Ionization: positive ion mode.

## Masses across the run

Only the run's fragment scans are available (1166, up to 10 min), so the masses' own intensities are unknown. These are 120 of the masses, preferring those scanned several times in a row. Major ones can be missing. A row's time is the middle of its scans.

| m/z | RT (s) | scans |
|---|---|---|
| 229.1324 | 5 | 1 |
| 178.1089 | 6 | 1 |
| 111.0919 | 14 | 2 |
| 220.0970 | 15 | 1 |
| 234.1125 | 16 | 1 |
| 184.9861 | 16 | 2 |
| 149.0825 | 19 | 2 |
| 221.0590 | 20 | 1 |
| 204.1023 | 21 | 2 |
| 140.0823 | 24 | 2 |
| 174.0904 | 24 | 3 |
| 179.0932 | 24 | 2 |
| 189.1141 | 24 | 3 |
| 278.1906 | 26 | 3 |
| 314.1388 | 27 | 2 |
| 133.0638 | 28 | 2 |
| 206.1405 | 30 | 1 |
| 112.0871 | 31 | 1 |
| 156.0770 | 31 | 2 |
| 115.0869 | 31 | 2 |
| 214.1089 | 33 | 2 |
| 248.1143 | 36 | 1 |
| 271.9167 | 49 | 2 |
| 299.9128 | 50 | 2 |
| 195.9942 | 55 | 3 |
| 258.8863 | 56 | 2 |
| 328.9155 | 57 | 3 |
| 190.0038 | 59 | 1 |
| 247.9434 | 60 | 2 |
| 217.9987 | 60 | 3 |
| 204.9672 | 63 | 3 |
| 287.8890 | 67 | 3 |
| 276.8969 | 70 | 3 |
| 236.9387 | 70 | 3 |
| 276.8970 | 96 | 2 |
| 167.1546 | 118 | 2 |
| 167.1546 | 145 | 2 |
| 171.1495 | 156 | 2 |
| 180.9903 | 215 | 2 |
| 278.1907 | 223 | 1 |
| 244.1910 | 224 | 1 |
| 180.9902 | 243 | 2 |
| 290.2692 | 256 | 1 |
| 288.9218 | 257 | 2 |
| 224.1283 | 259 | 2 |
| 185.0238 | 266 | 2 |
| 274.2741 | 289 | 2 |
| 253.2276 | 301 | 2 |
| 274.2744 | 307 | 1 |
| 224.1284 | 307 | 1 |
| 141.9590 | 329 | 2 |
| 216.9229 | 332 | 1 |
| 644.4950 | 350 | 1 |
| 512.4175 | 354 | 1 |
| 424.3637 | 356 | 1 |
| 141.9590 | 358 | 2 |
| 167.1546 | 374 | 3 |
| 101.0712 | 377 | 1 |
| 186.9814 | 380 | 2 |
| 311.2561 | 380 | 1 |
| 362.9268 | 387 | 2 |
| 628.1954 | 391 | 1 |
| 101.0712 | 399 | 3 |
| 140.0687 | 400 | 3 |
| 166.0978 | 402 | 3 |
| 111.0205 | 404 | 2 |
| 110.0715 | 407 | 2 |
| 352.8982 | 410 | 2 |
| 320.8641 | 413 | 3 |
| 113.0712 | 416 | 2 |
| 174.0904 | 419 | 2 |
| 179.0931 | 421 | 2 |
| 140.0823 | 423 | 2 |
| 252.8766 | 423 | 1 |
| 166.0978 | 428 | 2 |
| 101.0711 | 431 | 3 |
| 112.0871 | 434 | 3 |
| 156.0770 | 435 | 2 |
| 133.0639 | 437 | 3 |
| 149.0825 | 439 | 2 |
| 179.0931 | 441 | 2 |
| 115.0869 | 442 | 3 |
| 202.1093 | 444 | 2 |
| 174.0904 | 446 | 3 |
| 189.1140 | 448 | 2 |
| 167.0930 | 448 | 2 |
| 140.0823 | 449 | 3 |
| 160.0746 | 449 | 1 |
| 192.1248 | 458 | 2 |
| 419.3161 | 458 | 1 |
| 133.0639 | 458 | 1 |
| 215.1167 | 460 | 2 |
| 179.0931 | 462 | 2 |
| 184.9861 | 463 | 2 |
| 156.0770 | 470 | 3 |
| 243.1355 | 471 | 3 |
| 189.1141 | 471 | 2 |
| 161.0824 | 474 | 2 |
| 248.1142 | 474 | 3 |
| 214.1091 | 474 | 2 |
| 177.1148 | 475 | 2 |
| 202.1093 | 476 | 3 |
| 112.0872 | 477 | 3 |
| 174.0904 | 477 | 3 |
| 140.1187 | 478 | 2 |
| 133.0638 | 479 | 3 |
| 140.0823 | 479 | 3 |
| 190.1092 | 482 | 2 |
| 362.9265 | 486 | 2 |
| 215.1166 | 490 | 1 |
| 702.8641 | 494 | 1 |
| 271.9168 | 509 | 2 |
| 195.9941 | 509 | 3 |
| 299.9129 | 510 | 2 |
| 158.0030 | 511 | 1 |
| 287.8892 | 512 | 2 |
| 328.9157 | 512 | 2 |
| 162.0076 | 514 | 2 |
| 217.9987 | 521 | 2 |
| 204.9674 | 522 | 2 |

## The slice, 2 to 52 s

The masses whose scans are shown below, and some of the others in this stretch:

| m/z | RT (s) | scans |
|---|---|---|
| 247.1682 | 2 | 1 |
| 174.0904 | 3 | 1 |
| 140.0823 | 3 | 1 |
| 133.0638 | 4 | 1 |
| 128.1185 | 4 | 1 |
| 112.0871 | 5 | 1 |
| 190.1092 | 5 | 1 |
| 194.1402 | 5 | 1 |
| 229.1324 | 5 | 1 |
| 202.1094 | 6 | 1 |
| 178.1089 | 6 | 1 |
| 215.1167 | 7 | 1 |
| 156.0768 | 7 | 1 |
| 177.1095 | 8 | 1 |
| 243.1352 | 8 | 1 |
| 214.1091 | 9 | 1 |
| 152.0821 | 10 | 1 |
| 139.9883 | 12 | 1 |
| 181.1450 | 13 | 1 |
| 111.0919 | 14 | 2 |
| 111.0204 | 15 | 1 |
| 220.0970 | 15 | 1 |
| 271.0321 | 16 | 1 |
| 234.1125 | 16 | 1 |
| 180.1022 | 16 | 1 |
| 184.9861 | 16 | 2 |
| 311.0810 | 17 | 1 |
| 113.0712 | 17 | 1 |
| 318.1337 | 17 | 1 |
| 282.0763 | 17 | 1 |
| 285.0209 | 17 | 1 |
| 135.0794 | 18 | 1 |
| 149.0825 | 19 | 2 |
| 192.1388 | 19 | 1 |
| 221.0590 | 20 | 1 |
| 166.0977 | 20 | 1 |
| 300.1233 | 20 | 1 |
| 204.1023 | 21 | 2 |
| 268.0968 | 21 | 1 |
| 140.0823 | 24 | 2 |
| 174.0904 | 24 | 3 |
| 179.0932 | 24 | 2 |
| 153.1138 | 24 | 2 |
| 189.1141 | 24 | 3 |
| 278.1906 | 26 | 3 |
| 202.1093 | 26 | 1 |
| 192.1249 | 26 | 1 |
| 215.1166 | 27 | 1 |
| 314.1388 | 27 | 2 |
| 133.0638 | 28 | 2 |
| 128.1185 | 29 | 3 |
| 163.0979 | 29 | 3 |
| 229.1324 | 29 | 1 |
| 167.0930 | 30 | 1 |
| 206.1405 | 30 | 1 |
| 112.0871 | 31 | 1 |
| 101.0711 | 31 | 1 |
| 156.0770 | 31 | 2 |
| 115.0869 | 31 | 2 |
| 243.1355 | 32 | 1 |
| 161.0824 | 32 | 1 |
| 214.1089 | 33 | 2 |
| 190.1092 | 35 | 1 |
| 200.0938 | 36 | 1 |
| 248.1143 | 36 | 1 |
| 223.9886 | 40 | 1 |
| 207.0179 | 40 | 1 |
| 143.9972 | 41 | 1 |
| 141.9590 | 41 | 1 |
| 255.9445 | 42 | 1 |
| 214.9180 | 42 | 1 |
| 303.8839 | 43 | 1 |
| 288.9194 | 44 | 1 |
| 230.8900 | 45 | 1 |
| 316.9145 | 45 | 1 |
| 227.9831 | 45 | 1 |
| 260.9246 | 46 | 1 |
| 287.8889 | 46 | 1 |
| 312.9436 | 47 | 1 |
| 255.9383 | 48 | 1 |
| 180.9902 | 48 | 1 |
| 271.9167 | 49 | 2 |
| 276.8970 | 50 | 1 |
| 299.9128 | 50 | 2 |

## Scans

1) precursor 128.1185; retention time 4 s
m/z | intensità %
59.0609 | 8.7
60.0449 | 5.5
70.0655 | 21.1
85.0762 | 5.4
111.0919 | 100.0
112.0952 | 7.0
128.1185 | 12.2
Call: Ion formula C6H14N3+; adduct and structure open.
Peaks:
- 59.0609 C2H7N2+ (loss of C4H7N)
- 70.0655 C4H8N+ (loss of C2H6N2)
- 85.0762 C4H9N2+ (loss of C2H5N)
- 111.0919 C6H11N2+ (loss of NH3)
- 128.1185 precursor
Ranked candidates for C6H13N3 [M+H]+:
- 2-(2-methyl-4,5-dihydroimidazol-1-yl)ethanamine, CC1=NCCN1CCN 0.10
- not listed 0.90

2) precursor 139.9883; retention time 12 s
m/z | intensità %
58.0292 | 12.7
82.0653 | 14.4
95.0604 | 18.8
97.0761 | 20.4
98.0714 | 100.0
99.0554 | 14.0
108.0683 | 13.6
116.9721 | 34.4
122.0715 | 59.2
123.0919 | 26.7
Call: No confident match or formula.

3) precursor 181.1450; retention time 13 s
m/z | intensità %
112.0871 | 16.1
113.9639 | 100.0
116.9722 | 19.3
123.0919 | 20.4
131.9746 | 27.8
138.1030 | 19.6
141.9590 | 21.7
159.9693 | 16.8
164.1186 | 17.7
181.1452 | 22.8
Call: Tentative composition C9H17N4+. The call may need more than this one scan. Some main peaks are unassigned, so the spectrum may be mixed.

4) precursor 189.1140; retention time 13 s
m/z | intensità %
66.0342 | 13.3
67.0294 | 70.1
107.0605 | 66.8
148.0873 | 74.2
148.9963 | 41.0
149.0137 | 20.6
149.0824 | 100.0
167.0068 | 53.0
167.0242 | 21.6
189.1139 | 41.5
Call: Tentative composition C10H13N4+.
Peaks:
- 66.0342 C4H4N+
- 67.0294 C3H3N2+
- 107.0605 C6H7N2+ (loss of C4H6N2)
- 148.0873 C8H10N3+ (loss of C2H3N)
- 149.0824 C7H9N4+ (loss of C3H4)
- 189.1139 precursor

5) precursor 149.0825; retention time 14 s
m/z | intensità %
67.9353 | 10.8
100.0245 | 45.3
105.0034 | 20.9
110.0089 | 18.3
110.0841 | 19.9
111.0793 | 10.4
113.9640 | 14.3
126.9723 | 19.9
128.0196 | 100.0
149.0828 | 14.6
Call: Ion formula C7H9N4+; adduct and structure open. This scan alone may not settle the call. Some main peaks are unassigned, so the spectrum may be mixed.

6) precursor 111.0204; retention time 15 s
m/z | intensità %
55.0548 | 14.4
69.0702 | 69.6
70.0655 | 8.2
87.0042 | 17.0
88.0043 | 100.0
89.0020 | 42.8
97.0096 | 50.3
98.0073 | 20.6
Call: No confident match or formula.

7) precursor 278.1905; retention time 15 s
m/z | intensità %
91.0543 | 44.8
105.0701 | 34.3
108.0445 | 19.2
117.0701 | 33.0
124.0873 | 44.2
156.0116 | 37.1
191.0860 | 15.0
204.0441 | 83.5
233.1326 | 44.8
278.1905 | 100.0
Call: Ion formula C20H24N+; adduct and structure open. Likely class: Dibenzocycloheptenes.
Peaks:
- 91.0543 C7H7+
- 105.0701 C8H9+
- 117.0701 C9H9+
- 191.0860 C15H11+ (loss of C5H13N)
- 233.1326 C18H17+ (loss of C2H7N)
- 278.1905 precursor

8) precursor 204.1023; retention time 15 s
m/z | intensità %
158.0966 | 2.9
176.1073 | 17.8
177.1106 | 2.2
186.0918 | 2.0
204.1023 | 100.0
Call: Ion formula C12H14NO2+; adduct and structure open.
Peaks:
- 158.0966 C11H12N+ (loss of CH2O2)
- 176.1073 C11H14NO+ (loss of CO)
- 186.0918 C12H12NO+ (loss of H2O)
- 204.1023 precursor

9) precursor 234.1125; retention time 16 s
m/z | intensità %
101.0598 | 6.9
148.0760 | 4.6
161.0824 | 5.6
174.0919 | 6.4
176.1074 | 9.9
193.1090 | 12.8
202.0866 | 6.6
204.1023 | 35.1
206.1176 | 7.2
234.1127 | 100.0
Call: Tentative composition C13H16NO3+.
Peaks:
- 101.0598 C5H9O2+
- 148.0760 C9H10NO+ (loss of C4H6O2)
- 174.0919 C11H12NO+ (loss of C2H4O2)
- 176.1074 C11H14NO+ (loss of C2H2O2)
- 202.0866 C12H12NO2+ (loss of CH4O)
- 204.1023 C12H14NO2+ (loss of CH2O)
- 206.1176 C12H16NO2+ (loss of CO)
- 234.1127 precursor

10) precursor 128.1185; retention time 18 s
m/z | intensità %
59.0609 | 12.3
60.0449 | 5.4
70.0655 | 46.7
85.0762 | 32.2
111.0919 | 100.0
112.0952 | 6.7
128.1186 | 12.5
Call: Ion formula C6H14N3+; adduct and structure open.
Peaks:
- 59.0609 C2H7N2+ (loss of C4H7N)
- 70.0655 C4H8N+ (loss of C2H6N2)
- 85.0762 C4H9N2+ (loss of C2H5N)
- 111.0919 C6H11N2+ (loss of NH3)
- 128.1186 precursor
Ranked candidates for C6H13N3 [M+H]+:
- 2-(2-methyl-4,5-dihydroimidazol-1-yl)ethanamine, CC1=NCCN1CCN 0.10
- not listed 0.90

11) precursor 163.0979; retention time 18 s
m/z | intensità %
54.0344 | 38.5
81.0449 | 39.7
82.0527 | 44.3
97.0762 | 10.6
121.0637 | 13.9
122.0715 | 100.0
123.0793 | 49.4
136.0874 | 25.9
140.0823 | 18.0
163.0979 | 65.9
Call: Ion formula C8H11N4+; adduct and structure open.
Peaks:
- 54.0344 C3H4N+
- 81.0449 C4H5N2+ (loss of C4H6N2)
- 97.0762 C5H9N2+ (loss of C3H2N2)
- 121.0637 C6H7N3+•
- 122.0715 C6H8N3+ (loss of C2H3N)
- 123.0793 C6H9N3+•
- 136.0874 C7H10N3+ (loss of HCN)
- 163.0979 precursor

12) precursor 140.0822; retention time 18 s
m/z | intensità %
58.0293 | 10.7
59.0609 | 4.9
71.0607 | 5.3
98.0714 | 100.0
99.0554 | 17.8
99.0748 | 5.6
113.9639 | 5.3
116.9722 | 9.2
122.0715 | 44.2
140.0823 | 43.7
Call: Ion formula C6H10N3O+; adduct and structure open.
Peaks:
- 58.0293 C2H4NO+ (loss of C4H6N2)
- 59.0609 C2H7N2+ (loss of C4H3NO)
- 71.0607 C3H7N2+ (loss of C3H3NO)
- 98.0714 C4H8N3+ (loss of C2H2O)
- 99.0554 C4H7N2O+ (loss of C2H3N)
- 122.0715 C6H8N3+ (loss of H2O)
- 140.0823 precursor

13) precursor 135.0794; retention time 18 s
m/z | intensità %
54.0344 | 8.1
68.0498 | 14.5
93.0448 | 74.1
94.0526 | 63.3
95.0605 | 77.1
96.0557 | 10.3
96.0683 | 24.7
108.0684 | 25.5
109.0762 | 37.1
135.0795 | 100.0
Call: Mass differences fit HCN to 108.0684.

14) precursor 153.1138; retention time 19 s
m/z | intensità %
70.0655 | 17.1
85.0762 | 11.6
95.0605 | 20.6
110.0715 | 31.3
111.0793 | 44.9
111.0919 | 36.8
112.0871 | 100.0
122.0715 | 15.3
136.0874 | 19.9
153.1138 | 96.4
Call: Ion formula C7H13N4+; adduct and structure open.
Peaks:
- 70.0655 C4H8N+ (loss of C3H5N3)
- 85.0762 C4H9N2+ (loss of C3H4N2)
- 95.0605 C5H7N2+ (loss of C2H6N2)
- 110.0715 C5H8N3+ (loss of C2H5N)
- 111.0919 C6H11N2+ (loss of CH2N2)
- 112.0871 C5H10N3+ (loss of C2H3N)
- 122.0715 C6H8N3+ (loss of CH5N)
- 136.0874 C7H10N3+ (loss of NH3)
- 153.1138 precursor

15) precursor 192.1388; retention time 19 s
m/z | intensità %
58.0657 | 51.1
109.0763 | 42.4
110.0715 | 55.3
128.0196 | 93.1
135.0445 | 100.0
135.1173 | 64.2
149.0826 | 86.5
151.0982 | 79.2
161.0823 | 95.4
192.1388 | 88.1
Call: No confident match or formula.

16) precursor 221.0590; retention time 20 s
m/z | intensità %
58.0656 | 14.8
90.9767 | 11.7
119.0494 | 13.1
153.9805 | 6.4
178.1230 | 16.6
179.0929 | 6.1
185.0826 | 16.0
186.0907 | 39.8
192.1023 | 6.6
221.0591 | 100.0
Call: Tentative composition C10H10ClN4+.

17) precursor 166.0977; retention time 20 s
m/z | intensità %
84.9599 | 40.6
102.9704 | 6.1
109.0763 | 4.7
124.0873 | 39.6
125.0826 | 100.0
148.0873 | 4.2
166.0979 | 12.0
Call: Tentative composition C8H12N3O+. Possibly formed in the source.

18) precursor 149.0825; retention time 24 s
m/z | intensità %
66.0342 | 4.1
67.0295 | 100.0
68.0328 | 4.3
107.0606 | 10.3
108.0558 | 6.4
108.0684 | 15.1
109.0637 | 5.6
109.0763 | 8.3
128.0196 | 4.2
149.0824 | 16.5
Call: Ion formula C7H9N4+; adduct and structure open.
Peaks:
- 66.0342 C4H4N+ (loss of C3H5N3)
- 67.0295 C3H3N2+ (loss of C4H6N2)
- 107.0606 C6H7N2+ (loss of CH2N2)
- 108.0558 C5H6N3+ (loss of C2H3N)
- 108.0684 C6H8N2+•
- 109.0763 C6H9N2+ (loss of CN2)
- 149.0824 precursor

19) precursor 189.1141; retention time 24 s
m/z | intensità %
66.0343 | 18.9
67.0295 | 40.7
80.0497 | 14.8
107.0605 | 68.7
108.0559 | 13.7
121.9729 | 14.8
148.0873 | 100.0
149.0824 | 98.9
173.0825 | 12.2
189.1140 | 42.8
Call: Ion formula C10H13N4+; adduct and structure open.
Peaks:
- 66.0343 C4H4N+
- 67.0295 C3H3N2+
- 80.0497 C5H6N+
- 107.0605 C6H7N2+ (loss of C4H6N2)
- 108.0559 C5H6N3+ (loss of C5H7N)
- 148.0873 C8H10N3+ (loss of C2H3N)
- 149.0824 C7H9N4+ (loss of C3H4)
- 173.0825 C9H9N4+ (loss of CH4)
- 189.1140 precursor

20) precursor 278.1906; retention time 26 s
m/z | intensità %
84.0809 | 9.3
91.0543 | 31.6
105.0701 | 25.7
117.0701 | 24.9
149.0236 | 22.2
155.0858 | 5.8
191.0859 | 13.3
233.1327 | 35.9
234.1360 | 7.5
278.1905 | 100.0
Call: Ion formula C20H24N+; adduct and structure open. Likely class: Dibenzocycloheptenes.
Peaks:
- 84.0809 C5H10N+
- 91.0543 C7H7+
- 105.0701 C8H9+
- 117.0701 C9H9+
- 155.0858 C12H11+
- 191.0859 C15H11+ (loss of C5H13N)
- 233.1327 C18H17+ (loss of C2H7N)
- 278.1905 precursor

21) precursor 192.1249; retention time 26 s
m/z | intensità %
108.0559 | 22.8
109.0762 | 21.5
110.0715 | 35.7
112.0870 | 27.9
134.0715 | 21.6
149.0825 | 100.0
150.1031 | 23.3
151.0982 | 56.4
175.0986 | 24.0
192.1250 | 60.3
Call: Tentative composition C9H14N5+.
Peaks:
- 108.0559 C5H6N3+ (loss of C4H8N2)
- 109.0762 C6H9N2+ (loss of C3H5N3)
- 110.0715 C5H8N3+ (loss of C4H6N2)
- 112.0870 C5H10N3+ (loss of C4H4N2)
- 134.0715 C7H8N3+ (loss of C2H6N2)
- 149.0825 C7H9N4+ (loss of C2H5N)
- 150.1031 C8H12N3+ (loss of CH2N2)
- 151.0982 C7H11N4+ (loss of C2H3N)
- 175.0986 C9H11N4+ (loss of NH3)
- 192.1250 precursor

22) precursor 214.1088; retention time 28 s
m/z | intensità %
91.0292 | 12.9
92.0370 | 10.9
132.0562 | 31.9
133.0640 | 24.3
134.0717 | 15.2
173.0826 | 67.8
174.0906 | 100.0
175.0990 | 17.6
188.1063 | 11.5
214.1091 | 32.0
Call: Ion formula C11H12N5+; adduct and structure open.
Peaks:
- 91.0292 C5H3N2+
- 92.0370 C5H4N2+•
- 132.0562 C7H6N3+ (loss of C4H6N2)
- 133.0640 C7H7N3+•
- 134.0717 C7H8N3+ (loss of C4H4N2)
- 173.0826 C9H9N4+ (loss of C2H3N)
- 174.0906 C9H10N4+•
- 175.0990 C9H11N4+ (loss of C2HN)
- 188.1063 C10H12N4+•
- 214.1091 precursor

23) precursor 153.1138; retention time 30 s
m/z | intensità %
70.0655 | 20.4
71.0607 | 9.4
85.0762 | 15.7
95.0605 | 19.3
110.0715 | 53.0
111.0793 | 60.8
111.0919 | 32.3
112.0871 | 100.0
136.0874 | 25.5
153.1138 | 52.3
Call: Ion formula C7H13N4+; adduct and structure open.
Peaks:
- 70.0655 C4H8N+ (loss of C3H5N3)
- 71.0607 C3H7N2+ (loss of C4H6N2)
- 85.0762 C4H9N2+ (loss of C3H4N2)
- 95.0605 C5H7N2+ (loss of C2H6N2)
- 110.0715 C5H8N3+ (loss of C2H5N)
- 111.0919 C6H11N2+ (loss of CH2N2)
- 112.0871 C5H10N3+ (loss of C2H3N)
- 136.0874 C7H10N3+ (loss of NH3)
- 153.1138 precursor

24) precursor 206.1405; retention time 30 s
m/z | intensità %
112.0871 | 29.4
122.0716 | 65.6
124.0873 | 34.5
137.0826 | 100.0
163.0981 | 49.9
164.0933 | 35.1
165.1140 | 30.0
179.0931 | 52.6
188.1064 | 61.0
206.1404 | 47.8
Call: Tentative composition C10H16N5+.
Peaks:
- 112.0871 C5H10N3+ (loss of C5H6N2)
- 122.0716 C6H8N3+ (loss of C4H8N2)
- 124.0873 C6H10N3+ (loss of C4H6N2)
- 137.0826 C6H9N4+ (loss of C4H7N)
- 163.0981 C8H11N4+ (loss of C2H5N)
- 164.0933 C7H10N5+ (loss of C3H6)
- 165.1140 C8H13N4+ (loss of C2H3N)
- 188.1064 C10H12N4+•
- 206.1404 precursor

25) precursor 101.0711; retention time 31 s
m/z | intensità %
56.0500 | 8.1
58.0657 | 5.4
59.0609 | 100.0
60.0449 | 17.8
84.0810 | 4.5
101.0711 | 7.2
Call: Likely formula C4H8N2O ([M+H]+, ion C4H9N2O+).
Peaks:
- 56.0500 C3H6N+ (loss of CH3NO)
- 58.0657 C3H8N+ (loss of HNCO)
- 59.0609 C2H7N2+ (loss of C2H2O)
- 60.0449 C2H6NO+ (loss of C2H3N)
- 101.0711 precursor

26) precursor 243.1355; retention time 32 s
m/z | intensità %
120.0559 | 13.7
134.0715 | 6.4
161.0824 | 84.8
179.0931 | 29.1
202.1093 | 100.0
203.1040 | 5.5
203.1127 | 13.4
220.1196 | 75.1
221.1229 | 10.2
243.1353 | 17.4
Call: Unassigned.

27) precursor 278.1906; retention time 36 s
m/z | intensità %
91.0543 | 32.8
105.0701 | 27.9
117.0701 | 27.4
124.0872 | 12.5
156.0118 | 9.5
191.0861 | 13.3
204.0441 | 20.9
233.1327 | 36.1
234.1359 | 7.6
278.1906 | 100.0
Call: Ion formula C20H24N+; adduct and structure open.
Peaks:
- 91.0543 C7H7+
- 105.0701 C8H9+
- 117.0701 C9H9+
- 191.0861 C15H11+ (loss of C5H13N)
- 233.1327 C18H17+ (loss of C2H7N)
- 278.1906 precursor

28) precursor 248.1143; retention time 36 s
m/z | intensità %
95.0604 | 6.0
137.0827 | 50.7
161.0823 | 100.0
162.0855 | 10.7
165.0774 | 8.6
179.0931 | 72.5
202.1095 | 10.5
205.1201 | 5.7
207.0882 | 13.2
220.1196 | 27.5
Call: Tentative composition C11H14N5O2+.
Peaks:
- 95.0604 C5H7N2+
- 137.0827 C6H9N4+
- 161.0823 C8H9N4+ (loss of C3H5NO2)
- 165.0774 C7H9N4O+ (loss of C4H5NO)
- 179.0931 C8H11N4O+ (loss of C3H3NO)
- 202.1095 C10H12N5+ (loss of CH2O2)
- 207.0882 C9H11N4O2+ (loss of C2H3N)
- 220.1196 C10H14N5O+ (loss of CO)

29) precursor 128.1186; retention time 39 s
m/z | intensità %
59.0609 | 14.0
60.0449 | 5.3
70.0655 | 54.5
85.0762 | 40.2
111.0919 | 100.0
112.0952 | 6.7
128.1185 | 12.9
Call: Ion formula C6H14N3+; adduct and structure open.
Peaks:
- 59.0609 C2H7N2+ (loss of C4H7N)
- 70.0655 C4H8N+ (loss of C2H6N2)
- 85.0762 C4H9N2+ (loss of C2H5N)
- 111.0919 C6H11N2+ (loss of NH3)
- 128.1185 precursor
Ranked candidates for C6H13N3 [M+H]+:
- 2-(2-methyl-4,5-dihydroimidazol-1-yl)ethanamine, CC1=NCCN1CCN 0.10
- not listed 0.90

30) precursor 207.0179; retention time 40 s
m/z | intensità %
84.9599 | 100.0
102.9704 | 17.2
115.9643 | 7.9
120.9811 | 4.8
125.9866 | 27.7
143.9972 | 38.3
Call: Reads as inorganic or metal-containing ion.

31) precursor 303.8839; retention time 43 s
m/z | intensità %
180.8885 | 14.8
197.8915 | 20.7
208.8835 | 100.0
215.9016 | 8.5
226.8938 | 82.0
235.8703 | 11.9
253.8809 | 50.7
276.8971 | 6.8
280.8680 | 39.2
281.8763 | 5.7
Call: Reads as inorganic or metal-containing ion.

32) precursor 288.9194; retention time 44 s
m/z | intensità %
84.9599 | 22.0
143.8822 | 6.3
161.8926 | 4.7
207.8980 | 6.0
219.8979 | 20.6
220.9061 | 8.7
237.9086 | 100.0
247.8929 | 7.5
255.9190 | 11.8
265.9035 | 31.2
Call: Reads as inorganic or metal-containing ion.

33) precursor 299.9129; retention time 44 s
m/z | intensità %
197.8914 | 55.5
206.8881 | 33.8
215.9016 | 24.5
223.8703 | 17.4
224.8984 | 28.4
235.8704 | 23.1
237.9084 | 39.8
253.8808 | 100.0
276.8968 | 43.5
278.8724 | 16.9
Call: Reads as inorganic or metal-containing ion.

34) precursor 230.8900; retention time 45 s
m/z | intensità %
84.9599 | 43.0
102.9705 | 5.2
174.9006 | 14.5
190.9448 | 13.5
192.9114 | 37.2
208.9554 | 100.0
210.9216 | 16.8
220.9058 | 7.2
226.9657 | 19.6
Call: Reads as inorganic or metal-containing ion.

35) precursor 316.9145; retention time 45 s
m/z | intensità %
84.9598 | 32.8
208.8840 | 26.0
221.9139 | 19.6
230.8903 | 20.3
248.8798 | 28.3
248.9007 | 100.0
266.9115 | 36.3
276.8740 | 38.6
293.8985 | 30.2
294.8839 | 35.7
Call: Reads as inorganic or metal-containing ion.

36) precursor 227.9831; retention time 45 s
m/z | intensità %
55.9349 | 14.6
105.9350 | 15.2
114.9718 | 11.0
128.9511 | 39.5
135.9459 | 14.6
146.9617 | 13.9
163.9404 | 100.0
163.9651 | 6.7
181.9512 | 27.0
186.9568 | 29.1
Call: Reads as inorganic or metal-containing ion.

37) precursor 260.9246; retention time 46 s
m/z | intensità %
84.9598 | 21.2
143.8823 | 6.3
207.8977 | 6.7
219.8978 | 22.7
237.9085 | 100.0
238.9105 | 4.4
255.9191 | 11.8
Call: Reads as inorganic or metal-containing ion.

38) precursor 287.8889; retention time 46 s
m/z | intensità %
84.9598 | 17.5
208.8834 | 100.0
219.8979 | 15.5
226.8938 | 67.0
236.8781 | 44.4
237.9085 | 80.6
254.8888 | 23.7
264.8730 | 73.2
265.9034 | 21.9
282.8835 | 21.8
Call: Reads as inorganic or metal-containing ion.

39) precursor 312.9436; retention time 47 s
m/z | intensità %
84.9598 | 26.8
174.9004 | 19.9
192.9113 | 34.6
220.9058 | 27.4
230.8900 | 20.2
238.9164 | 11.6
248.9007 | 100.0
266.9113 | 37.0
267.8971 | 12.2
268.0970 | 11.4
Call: Reads as inorganic or metal-containing ion.

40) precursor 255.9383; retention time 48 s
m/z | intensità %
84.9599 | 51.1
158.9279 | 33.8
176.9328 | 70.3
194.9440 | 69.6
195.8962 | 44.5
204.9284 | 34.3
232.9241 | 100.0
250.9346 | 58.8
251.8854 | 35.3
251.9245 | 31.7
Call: Reads as inorganic or metal-containing ion.

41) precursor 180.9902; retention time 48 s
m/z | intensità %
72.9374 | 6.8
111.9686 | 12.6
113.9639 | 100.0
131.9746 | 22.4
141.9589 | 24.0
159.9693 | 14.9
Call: Reads as inorganic or metal-containing ion.

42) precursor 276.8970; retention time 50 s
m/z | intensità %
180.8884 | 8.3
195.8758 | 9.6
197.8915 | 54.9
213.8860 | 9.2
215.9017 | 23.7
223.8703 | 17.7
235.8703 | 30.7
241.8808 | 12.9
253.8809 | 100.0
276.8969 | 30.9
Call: Reads as inorganic or metal-containing ion.

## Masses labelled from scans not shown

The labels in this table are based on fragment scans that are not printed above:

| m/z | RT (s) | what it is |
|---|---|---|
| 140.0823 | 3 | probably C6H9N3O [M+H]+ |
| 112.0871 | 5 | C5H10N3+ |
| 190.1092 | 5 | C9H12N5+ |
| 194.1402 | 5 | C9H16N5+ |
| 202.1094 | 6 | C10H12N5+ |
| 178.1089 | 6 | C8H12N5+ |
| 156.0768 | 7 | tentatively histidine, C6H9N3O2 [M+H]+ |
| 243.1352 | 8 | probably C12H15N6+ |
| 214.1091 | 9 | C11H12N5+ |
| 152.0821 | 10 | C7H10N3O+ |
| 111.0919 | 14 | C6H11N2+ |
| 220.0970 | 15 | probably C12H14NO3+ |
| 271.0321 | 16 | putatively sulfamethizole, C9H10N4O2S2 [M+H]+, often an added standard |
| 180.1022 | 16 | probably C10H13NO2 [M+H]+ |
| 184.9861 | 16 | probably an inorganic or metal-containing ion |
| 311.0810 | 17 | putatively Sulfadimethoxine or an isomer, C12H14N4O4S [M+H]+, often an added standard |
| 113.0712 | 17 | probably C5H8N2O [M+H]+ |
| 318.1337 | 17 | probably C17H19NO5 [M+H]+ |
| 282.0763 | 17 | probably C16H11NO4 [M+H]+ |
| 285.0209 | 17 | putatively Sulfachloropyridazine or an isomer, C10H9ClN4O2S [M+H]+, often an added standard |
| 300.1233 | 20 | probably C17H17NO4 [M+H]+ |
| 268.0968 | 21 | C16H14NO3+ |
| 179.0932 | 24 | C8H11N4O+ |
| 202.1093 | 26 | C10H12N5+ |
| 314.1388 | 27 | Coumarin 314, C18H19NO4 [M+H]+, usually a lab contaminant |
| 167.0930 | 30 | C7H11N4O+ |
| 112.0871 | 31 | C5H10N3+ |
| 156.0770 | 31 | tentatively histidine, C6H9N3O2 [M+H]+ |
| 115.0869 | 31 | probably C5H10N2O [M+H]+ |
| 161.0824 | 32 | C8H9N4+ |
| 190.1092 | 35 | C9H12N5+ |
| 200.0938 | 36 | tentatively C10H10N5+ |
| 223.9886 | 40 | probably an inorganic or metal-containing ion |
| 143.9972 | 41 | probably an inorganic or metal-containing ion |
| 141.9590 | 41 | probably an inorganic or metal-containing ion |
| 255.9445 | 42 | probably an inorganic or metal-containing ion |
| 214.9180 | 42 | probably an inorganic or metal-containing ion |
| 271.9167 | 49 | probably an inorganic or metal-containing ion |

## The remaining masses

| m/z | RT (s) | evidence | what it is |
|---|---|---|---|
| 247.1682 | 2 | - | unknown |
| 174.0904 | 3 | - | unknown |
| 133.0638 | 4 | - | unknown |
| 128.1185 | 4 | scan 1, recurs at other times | C6H14N3+ (perhaps background, or a peak's tail) |
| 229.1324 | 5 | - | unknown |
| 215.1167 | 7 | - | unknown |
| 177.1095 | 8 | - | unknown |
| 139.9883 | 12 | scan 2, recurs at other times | unknown (perhaps background, or a peak's tail) |
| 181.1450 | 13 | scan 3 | tentatively C9H17N4+ (the spectrum may be mixed) |
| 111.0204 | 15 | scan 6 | unknown |
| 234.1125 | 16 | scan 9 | tentatively C13H16NO3+ |
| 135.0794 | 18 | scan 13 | unknown |
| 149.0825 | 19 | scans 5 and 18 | probably C7H9N4+ (the spectrum may be mixed) |
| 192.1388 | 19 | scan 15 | unknown |
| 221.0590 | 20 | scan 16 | tentatively C10H10ClN4+ |
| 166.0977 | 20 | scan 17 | tentatively C8H12N3O+ |
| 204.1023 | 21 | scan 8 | C12H14NO2+ |
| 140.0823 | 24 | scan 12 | C6H10N3O+ |
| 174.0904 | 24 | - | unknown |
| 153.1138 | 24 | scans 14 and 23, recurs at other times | C7H13N4+ (perhaps background, or a peak's tail) |
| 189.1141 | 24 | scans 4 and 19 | tentatively C10H13N4+ |
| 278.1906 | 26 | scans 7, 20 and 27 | C20H24N+ |
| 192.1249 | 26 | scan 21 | tentatively C9H14N5+ |
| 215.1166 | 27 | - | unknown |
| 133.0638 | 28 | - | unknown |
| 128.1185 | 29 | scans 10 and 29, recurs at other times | C6H14N3+ (perhaps background, or a peak's tail) |
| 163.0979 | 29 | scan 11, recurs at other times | C8H11N4+ (perhaps background, or a peak's tail) |
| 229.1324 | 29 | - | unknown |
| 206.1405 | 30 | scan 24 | tentatively C10H16N5+ |
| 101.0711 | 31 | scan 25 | probably C4H8N2O [M+H]+ |
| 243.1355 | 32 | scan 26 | unknown |
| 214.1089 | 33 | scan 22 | C11H12N5+ |
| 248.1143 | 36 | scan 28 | tentatively C11H14N5O2+ |
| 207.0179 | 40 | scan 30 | probably an inorganic or metal-containing ion |
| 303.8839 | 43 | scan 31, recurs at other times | probably an inorganic or metal-containing ion (perhaps background, or a peak's tail) |
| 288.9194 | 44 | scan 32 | probably an inorganic or metal-containing ion |
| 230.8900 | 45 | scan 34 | probably an inorganic or metal-containing ion |
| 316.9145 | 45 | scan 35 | probably an inorganic or metal-containing ion |
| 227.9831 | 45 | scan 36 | probably an inorganic or metal-containing ion |
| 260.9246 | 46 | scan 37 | probably an inorganic or metal-containing ion |
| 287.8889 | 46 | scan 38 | probably an inorganic or metal-containing ion |
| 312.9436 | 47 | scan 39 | probably an inorganic or metal-containing ion |
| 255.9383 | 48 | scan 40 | probably an inorganic or metal-containing ion |
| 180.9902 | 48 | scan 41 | probably an inorganic or metal-containing ion |
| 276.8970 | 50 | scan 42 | probably an inorganic or metal-containing ion |
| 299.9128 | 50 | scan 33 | probably an inorganic or metal-containing ion |